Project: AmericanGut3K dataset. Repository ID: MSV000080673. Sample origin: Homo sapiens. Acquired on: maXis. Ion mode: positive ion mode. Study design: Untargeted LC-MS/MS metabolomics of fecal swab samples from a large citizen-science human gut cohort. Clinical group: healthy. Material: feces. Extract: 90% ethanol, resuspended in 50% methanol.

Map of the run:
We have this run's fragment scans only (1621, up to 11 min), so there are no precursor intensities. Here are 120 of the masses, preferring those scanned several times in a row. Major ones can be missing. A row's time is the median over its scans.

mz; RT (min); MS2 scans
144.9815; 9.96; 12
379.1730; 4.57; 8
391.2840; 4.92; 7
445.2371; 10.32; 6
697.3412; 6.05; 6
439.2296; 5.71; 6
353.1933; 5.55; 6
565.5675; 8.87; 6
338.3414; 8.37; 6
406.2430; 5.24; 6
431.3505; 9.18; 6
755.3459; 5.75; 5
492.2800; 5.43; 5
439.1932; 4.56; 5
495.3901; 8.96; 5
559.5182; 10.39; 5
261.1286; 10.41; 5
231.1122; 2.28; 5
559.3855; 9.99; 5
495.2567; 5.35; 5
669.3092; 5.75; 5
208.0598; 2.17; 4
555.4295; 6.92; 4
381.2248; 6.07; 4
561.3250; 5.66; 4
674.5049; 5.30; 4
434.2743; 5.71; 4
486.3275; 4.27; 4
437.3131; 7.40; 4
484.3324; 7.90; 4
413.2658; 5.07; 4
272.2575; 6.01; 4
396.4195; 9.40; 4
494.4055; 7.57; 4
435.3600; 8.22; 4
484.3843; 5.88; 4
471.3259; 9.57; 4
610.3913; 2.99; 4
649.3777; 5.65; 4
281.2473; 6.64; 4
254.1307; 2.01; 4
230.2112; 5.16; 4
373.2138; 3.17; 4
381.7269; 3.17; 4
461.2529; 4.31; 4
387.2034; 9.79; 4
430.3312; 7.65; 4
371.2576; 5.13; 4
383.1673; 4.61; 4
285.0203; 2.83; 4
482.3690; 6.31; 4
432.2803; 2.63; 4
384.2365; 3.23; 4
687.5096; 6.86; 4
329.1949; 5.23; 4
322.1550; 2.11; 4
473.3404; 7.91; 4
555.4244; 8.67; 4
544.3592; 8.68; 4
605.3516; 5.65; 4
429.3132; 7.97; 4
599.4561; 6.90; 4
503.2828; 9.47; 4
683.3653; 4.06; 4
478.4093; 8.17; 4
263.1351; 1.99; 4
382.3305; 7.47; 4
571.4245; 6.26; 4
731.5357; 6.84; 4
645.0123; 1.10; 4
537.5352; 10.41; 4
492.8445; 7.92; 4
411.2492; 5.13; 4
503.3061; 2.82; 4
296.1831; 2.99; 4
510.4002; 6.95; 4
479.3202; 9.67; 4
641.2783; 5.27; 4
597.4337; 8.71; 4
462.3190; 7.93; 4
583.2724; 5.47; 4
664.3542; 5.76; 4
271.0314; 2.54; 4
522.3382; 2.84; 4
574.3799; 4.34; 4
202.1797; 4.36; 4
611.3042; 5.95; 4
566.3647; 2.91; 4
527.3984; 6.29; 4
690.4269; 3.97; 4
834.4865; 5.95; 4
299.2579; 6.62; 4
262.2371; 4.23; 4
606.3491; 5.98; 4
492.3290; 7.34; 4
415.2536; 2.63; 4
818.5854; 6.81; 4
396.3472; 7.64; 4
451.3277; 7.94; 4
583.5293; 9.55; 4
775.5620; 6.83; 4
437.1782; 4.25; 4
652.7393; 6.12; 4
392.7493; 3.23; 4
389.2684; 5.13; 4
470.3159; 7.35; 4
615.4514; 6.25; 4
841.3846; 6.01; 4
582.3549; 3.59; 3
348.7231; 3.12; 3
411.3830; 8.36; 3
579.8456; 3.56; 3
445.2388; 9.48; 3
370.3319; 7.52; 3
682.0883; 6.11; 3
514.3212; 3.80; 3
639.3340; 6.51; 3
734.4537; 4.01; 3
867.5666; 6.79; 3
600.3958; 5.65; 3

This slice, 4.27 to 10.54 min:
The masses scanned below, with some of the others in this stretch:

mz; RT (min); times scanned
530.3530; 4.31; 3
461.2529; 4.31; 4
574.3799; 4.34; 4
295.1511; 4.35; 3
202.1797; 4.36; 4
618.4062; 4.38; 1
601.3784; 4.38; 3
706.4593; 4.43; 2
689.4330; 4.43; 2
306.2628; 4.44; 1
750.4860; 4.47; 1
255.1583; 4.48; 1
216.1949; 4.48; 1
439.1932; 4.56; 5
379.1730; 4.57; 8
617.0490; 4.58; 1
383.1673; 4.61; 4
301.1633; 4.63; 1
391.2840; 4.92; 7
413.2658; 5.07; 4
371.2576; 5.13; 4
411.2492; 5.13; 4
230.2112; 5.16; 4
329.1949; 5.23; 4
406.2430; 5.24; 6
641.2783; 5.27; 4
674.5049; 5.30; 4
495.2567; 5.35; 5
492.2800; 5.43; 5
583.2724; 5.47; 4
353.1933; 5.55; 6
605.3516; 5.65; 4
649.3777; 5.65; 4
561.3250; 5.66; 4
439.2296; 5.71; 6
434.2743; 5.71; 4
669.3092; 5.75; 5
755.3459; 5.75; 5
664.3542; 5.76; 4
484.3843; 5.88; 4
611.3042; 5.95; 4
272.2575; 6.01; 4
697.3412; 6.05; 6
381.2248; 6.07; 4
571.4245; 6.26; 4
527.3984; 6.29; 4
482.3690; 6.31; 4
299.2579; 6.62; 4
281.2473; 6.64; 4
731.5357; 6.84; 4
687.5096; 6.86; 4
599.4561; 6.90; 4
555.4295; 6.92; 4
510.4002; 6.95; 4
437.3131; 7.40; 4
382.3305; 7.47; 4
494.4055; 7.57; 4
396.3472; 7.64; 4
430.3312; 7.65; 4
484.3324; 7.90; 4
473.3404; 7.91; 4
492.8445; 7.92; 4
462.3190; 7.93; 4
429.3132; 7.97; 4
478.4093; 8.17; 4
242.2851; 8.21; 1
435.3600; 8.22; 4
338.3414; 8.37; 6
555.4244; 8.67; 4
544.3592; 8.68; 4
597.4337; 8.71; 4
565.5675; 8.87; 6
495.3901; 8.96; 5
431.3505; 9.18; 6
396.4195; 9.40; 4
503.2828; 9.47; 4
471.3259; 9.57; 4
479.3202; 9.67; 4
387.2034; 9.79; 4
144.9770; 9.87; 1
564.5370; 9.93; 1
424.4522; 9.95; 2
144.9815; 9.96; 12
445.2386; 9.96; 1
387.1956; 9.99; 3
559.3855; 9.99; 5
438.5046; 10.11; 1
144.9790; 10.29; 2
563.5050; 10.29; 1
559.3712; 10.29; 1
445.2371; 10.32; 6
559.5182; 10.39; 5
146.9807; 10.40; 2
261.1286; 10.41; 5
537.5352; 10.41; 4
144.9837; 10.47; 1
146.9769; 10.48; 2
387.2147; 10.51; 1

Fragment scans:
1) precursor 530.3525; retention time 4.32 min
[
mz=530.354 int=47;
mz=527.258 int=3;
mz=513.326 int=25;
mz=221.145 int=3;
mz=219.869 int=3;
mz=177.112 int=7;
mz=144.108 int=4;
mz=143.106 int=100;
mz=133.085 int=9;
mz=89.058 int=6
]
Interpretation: Tentatively CCCCCC(=O)OCCOCCOCCOCCOCCOCCOCCOCCOCCO (C24H48O11, [M+NH4]+). Class: Fatty Acyls.
Annotated peaks:
530.354: precursor
513.326: C24H49O11+ (loss of NH3)
143.106: C8H15O2+
133.085: C6H13O3+
89.058: C4H9O2+
Candidates for C24H48O11 [M+NH4]+, with the chance of each:
CCCCCC(=O)OCCOCCOCCOCCOCCOCCOCCOCCOCCO, p=69%
something else, p=31%

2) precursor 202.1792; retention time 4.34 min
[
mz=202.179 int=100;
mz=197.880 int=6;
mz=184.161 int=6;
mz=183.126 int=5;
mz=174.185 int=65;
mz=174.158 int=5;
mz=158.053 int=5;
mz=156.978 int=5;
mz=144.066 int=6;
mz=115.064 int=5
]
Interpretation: Composition C11H24NO2+; not identified further. This scan alone may not settle the call.
Annotated peaks:
202.179: precursor
174.185: C10H24NO+ (loss of CO)

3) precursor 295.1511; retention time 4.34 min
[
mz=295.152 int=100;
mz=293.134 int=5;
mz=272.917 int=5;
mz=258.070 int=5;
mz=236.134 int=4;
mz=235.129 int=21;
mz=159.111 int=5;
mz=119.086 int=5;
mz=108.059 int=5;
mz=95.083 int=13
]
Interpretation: Precursor loses C2H4O2 to 235.129. By mass alone: 119.086 C9H11+. Formula: undetermined. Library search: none.

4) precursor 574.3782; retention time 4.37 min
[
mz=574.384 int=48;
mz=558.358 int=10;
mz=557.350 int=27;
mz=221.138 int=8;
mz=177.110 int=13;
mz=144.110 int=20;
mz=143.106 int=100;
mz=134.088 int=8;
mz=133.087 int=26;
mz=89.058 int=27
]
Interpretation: Ion C26H56NO12+, likely [M+NH4]+ of C26H52O12; structure open. This scan alone may not settle the call.
Annotated peaks:
557.350: C26H53O12+ (loss of NH3)
221.138: C10H21O5+
143.106: C8H15O2+
89.058: C4H9O2+
Candidates for C26H52O12 [M+NH4]+, with the chance of each:
CCCCCC(=O)OCCOCCOCCOCCOCCOCCOCCOCCOCCOCCO, p=38%
CCC(C)(C)C(=O)OCCOCCOCCOCCOCCOCCOCCOCCOCCOCCO, p=6%
something else, p=56%

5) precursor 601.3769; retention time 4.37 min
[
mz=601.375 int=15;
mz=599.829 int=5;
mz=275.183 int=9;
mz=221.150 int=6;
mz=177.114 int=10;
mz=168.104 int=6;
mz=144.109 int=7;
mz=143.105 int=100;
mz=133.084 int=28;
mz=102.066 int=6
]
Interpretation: Best ion formula, uncertain: C28H57O13+. This scan alone may not settle the call.
Annotated peaks:
601.375: precursor
275.183: C14H27O5+
143.105: C8H15O2+

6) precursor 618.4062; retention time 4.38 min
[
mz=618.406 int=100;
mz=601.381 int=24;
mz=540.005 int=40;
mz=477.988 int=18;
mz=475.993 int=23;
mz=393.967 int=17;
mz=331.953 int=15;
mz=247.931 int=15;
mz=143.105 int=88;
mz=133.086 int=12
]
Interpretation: Ion C28H60NO13+, likely [M+NH4]+ of C28H56O13; structure open.

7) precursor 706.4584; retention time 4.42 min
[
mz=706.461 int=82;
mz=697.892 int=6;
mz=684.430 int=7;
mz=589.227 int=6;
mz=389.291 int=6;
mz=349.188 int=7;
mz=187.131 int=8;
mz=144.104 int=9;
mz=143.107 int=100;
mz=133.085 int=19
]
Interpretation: By mass alone: 143.107 C8H15O2+. Formula: undetermined. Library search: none.

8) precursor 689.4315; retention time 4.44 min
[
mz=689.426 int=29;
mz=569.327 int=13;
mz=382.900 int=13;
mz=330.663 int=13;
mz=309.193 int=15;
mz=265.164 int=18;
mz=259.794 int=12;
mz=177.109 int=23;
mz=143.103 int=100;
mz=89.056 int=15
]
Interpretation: Best ion formula, uncertain: C32H65O15+. This ion alone may not settle the call. Some main peaks are unassigned, so the spectrum may be mixed.

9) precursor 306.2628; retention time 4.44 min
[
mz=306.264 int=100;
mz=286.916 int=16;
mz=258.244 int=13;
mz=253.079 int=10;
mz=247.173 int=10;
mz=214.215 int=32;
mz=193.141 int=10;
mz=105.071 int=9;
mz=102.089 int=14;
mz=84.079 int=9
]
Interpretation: Best ion formula, uncertain: C16H36NO4+. This scan alone may not settle the call.

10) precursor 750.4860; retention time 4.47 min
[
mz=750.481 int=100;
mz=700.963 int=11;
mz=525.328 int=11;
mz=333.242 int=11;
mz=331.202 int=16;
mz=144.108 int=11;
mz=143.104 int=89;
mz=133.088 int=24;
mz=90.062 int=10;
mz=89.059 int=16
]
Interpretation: Best ion formula, uncertain: C34H72NO16+. This scan alone may not settle the call.

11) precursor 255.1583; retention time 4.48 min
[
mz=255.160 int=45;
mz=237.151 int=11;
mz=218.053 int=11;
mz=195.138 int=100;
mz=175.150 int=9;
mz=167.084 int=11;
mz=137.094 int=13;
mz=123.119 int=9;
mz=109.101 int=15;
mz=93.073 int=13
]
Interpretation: Composition C12H24NaO4+; not identified further. This scan alone may not settle the call.
Annotated peaks:
195.138: C12H19O2+
109.101: C8H13+

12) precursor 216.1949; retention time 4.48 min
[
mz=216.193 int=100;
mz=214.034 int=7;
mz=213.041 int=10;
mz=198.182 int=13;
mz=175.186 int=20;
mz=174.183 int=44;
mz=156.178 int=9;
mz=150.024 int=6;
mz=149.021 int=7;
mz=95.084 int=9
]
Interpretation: Composition C12H26NO2+; not identified further. This scan alone may not settle the call.

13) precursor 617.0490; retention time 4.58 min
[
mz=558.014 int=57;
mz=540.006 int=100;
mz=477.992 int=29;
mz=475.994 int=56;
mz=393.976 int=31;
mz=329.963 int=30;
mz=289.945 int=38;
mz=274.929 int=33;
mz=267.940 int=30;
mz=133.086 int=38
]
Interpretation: Likely inorganic or metal-containing ion. This scan alone may not settle the call.

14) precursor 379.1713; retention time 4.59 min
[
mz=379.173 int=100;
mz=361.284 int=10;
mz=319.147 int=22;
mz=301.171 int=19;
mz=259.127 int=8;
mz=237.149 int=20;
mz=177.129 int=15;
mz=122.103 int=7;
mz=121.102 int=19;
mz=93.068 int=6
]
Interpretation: Composition C18H28NaO7+; not identified further. This scan alone may not settle the call.

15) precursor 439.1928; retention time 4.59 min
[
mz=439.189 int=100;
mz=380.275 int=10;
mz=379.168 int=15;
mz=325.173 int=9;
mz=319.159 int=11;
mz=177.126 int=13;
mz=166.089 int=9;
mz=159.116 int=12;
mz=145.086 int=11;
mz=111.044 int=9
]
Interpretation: Composition C20H32NaO9+; not identified further. This scan alone may not settle the call.

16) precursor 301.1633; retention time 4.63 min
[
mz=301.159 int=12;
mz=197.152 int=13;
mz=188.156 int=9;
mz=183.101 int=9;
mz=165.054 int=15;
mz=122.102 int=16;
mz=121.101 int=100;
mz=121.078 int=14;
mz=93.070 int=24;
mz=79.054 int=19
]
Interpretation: Best ion formula, uncertain: C15H25O6+.
Annotated peaks:
197.152: C12H21O2+
183.101: C10H15O3+
165.054: C9H9O3+
121.101: C9H13+
93.070: C7H9+
79.054: C6H7+

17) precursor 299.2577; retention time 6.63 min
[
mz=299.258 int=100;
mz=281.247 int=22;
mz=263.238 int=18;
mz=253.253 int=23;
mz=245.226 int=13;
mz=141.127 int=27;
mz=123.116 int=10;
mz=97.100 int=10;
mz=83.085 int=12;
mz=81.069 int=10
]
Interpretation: Composition C18H35O3+; not identified further.
Annotated peaks:
299.258: precursor
281.247: C18H33O2+ (loss of H2O)
253.253: C17H33O+ (loss of CH2O2)
245.226: C18H29+ (loss of 3 H2O)
141.127: C9H17O+
123.116: C9H15+
97.100: C7H13+
83.085: C6H11+
81.069: C6H9+

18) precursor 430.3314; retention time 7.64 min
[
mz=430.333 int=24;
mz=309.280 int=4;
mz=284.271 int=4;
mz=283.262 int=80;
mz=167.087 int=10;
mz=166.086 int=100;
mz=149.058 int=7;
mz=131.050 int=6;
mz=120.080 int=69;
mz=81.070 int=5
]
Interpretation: [M+H]+ of C27H43NO3. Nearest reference: FA 18:1 amide of phenylalanine; the fit is partial.
Annotated peaks:
430.333: precursor
166.086: C9H12NO2+
149.058: C9H9O2+
120.080: C8H10N+
81.070: C6H9+

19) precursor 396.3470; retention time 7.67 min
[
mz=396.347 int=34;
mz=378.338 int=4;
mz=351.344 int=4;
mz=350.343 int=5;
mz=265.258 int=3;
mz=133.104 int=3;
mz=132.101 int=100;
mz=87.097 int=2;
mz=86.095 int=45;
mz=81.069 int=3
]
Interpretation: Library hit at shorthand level: FA 18:1 amide of leucine | C24H45NO3 | [M+H]+.
Annotated peaks:
396.347: precursor
132.101: C6H14NO2+
86.095: C5H12N+
81.069: C6H9+

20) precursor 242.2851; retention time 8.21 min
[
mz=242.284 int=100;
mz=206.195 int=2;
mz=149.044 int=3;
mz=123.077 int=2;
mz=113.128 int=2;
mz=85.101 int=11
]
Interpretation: Composition C16H36N+; not identified further.
Annotated peaks:
242.284: precursor
85.101: C6H13+

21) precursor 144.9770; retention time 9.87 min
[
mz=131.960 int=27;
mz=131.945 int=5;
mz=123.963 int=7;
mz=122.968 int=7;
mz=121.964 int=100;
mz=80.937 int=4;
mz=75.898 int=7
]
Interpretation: Likely inorganic or metal-containing ion.

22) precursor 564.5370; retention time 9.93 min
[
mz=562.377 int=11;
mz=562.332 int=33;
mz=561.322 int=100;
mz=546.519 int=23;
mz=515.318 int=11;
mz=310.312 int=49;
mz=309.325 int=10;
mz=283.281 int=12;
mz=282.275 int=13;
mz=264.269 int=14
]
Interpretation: Composition C36H70NO3+; not identified further. This scan alone may not settle the call. Some main peaks are unassigned, so the spectrum may be mixed.

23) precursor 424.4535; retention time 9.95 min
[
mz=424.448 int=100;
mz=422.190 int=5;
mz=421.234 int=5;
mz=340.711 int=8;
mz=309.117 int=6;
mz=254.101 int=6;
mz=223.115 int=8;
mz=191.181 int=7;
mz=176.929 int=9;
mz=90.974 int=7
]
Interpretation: Best ion formula, uncertain: C28H58NO+. This scan alone may not settle the call.

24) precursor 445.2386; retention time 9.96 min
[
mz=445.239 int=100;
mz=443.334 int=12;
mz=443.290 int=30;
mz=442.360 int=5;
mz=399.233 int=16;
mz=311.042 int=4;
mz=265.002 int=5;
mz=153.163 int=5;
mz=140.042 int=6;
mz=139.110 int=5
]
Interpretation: Precursor loses CH2O2 to 399.233. By mass alone: 153.163 C11H21+. Formula: undetermined. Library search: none.

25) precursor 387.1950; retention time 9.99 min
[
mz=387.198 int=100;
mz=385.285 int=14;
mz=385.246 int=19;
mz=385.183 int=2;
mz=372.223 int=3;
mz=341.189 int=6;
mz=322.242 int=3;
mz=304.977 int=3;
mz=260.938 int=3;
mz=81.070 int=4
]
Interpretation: Precursor loses CH2O2 to 341.189. By mass alone: 81.070 C6H9+. Formula: undetermined. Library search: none.

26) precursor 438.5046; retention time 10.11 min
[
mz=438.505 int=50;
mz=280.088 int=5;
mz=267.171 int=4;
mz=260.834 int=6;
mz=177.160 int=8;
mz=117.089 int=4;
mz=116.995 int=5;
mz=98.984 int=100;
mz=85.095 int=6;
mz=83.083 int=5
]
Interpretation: Likely inorganic or metal-containing ion.

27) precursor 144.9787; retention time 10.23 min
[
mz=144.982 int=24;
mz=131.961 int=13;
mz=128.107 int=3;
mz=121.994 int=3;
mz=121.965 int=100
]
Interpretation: Likely inorganic or metal-containing ion. This scan alone may not settle the call.

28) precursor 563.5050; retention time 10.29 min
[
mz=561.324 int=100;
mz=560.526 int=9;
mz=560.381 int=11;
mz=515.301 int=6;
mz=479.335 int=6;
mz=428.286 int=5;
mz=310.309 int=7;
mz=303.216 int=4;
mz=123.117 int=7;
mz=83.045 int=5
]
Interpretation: Composition C36H67O4+; not identified further. This scan alone may not settle the call. Some main peaks are unassigned, so the spectrum may be mixed.

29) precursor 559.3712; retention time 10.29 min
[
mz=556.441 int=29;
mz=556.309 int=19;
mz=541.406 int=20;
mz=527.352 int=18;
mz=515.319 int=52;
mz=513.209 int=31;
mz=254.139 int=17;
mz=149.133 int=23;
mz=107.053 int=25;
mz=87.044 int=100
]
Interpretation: By mass alone: 149.133 C11H17+, 87.044 C4H7O2+. Formula: undetermined. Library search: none.

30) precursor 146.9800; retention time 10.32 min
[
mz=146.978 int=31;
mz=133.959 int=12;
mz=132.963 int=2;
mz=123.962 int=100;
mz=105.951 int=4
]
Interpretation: Likely inorganic or metal-containing ion.

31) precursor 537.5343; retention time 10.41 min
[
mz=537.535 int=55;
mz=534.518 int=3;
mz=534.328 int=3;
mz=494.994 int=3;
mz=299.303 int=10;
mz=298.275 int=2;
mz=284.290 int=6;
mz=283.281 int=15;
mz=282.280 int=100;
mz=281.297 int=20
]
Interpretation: Composition C34H69N2O2+; not identified further. This scan alone may not settle the call.

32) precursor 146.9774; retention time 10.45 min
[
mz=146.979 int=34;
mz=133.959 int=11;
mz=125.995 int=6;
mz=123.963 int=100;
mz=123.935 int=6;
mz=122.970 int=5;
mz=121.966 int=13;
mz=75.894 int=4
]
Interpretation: Likely inorganic or metal-containing ion.

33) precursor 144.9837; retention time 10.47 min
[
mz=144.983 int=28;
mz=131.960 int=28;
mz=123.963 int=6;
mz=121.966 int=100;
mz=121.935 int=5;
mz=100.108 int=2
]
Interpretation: Best ion formula, uncertain: C5H2N2NaS+. This scan alone may not settle the call. Some main peaks are unassigned, so the spectrum may be mixed.

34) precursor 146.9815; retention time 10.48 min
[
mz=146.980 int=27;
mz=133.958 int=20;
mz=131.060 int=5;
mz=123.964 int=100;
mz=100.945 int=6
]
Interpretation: Likely inorganic or metal-containing ion.

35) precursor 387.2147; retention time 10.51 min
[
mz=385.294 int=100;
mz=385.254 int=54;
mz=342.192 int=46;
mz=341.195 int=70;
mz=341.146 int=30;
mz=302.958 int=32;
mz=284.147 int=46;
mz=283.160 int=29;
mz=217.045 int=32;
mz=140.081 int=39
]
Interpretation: Precursor loses CH3NO to 342.192. By mass alone: 140.081 C6H10N3O+. Formula: undetermined. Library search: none.

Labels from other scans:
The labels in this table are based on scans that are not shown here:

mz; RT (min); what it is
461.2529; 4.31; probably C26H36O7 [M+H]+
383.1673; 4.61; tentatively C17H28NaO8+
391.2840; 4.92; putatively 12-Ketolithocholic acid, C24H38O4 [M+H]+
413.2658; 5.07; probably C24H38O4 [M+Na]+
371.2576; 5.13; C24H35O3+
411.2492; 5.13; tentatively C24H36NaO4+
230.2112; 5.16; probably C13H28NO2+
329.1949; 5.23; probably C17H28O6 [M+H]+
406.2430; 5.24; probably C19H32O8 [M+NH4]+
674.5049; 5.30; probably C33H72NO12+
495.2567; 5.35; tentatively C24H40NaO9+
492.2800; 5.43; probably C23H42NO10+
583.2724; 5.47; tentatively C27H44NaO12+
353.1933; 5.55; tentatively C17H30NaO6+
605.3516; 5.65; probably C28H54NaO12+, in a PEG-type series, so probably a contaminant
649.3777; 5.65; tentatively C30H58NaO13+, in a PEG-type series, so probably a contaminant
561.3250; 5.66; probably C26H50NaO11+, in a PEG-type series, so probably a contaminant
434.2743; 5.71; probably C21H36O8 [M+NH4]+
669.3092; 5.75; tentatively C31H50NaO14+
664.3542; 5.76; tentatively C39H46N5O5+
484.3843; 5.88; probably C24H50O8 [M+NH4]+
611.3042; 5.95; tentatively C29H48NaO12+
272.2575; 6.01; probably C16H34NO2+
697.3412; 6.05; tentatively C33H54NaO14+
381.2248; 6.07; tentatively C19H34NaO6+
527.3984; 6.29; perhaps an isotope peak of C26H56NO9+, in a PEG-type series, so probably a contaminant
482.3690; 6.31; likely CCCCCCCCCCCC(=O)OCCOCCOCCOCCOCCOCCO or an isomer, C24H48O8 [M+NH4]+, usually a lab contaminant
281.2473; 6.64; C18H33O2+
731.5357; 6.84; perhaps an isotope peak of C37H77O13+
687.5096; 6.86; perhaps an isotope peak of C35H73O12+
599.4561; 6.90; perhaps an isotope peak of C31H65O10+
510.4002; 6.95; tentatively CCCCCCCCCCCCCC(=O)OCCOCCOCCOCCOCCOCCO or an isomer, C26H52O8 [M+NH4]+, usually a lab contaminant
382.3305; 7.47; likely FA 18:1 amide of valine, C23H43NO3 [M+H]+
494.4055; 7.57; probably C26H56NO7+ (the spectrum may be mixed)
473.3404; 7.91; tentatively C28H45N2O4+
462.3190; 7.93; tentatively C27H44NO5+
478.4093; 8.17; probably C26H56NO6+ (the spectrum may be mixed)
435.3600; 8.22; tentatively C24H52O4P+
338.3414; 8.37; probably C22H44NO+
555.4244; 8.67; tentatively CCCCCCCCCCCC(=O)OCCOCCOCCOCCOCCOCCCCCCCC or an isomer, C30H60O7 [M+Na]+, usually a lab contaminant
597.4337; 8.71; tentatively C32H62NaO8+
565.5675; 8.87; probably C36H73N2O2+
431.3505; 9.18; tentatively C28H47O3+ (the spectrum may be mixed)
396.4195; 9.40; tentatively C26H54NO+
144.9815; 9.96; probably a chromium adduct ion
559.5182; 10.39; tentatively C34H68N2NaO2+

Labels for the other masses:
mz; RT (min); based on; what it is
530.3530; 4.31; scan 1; tentatively CCCCCC(=O)OCCOCCOCCOCCOCCOCCOCCOCCOCCO, C24H48O11 [M+NH4]+, usually a lab contaminant
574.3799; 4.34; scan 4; probably C26H52O12 [M+NH4]+, in a PEG-type series, so probably a contaminant
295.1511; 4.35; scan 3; no label
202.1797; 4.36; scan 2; probably C11H24NO2+
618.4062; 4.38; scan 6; probably C28H56O13 [M+NH4]+, in a PEG-type series, so probably a contaminant
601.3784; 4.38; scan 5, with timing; probably [M+H]+ of the molecule that gives 618.4062 (C28H56O13), in a PEG-type series, so probably a contaminant
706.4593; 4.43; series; likely a PEG-type polymer or detergent, in a series 44.026 Da apart in neutral mass
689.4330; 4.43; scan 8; tentatively C32H65O15+ (the spectrum may be mixed)
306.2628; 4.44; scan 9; tentatively C16H36NO4+
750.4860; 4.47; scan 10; tentatively C34H72NO16+, in a PEG-type series, so probably a contaminant
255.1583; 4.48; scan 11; probably C12H24NaO4+
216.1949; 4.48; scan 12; probably C12H26NO2+
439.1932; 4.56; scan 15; probably C20H32NaO9+
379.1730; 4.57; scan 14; probably C18H28NaO7+
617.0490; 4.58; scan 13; probably an inorganic or metal-containing ion
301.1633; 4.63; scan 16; tentatively C15H25O6+
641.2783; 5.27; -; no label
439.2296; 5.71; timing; probably [M+Na]+ of the molecule that gives 434.2743 (C21H36O8)
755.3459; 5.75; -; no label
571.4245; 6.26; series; likely a PEG-type polymer or detergent, in a series 44.026 Da apart in neutral mass
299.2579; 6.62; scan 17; C18H35O3+
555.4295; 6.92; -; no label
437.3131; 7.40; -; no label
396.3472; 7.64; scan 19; putatively FA 18:1 amide of leucine, C24H45NO3 [M+H]+
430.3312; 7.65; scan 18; tentatively FA 18:1 amide of phenylalanine or an isomer, C27H43NO3 [M+H]+
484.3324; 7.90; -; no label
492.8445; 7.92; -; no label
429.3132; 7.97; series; likely a PEG-type polymer or detergent, in a series 44.026 Da apart in neutral mass
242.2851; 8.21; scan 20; C16H36N+
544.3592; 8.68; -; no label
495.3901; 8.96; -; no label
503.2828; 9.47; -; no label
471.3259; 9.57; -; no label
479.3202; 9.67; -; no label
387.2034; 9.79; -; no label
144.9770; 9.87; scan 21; probably an inorganic or metal-containing ion
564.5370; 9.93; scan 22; probably C36H70NO3+ (the spectrum may be mixed)
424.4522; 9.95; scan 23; tentatively C28H58NO+
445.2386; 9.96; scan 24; no label
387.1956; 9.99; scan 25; no label
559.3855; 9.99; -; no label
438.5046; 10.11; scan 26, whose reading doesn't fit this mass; no label
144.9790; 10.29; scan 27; probably an inorganic or metal-containing ion
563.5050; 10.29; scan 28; probably C36H67O4+ (the spectrum may be mixed)
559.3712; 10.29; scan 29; no label
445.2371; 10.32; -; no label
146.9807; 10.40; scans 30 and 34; probably an inorganic or metal-containing ion
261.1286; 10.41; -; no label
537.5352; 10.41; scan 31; probably C34H69N2O2+
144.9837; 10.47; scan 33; tentatively C5H2N2NaS+ (the spectrum may be mixed)
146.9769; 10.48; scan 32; probably an inorganic or metal-containing ion
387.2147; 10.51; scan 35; no label

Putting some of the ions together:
- At 4.38 min, 2 masses probably come from one molecule, C28H56O13, in a PEG-type series, so probably a contaminant: 618.4062 [M+NH4]+ and 601.3784 [M+H]+.
- At 5.71 min, 2 masses probably come from one molecule, C21H36O8: 434.2743 [M+NH4]+ and 439.2296 [M+Na]+.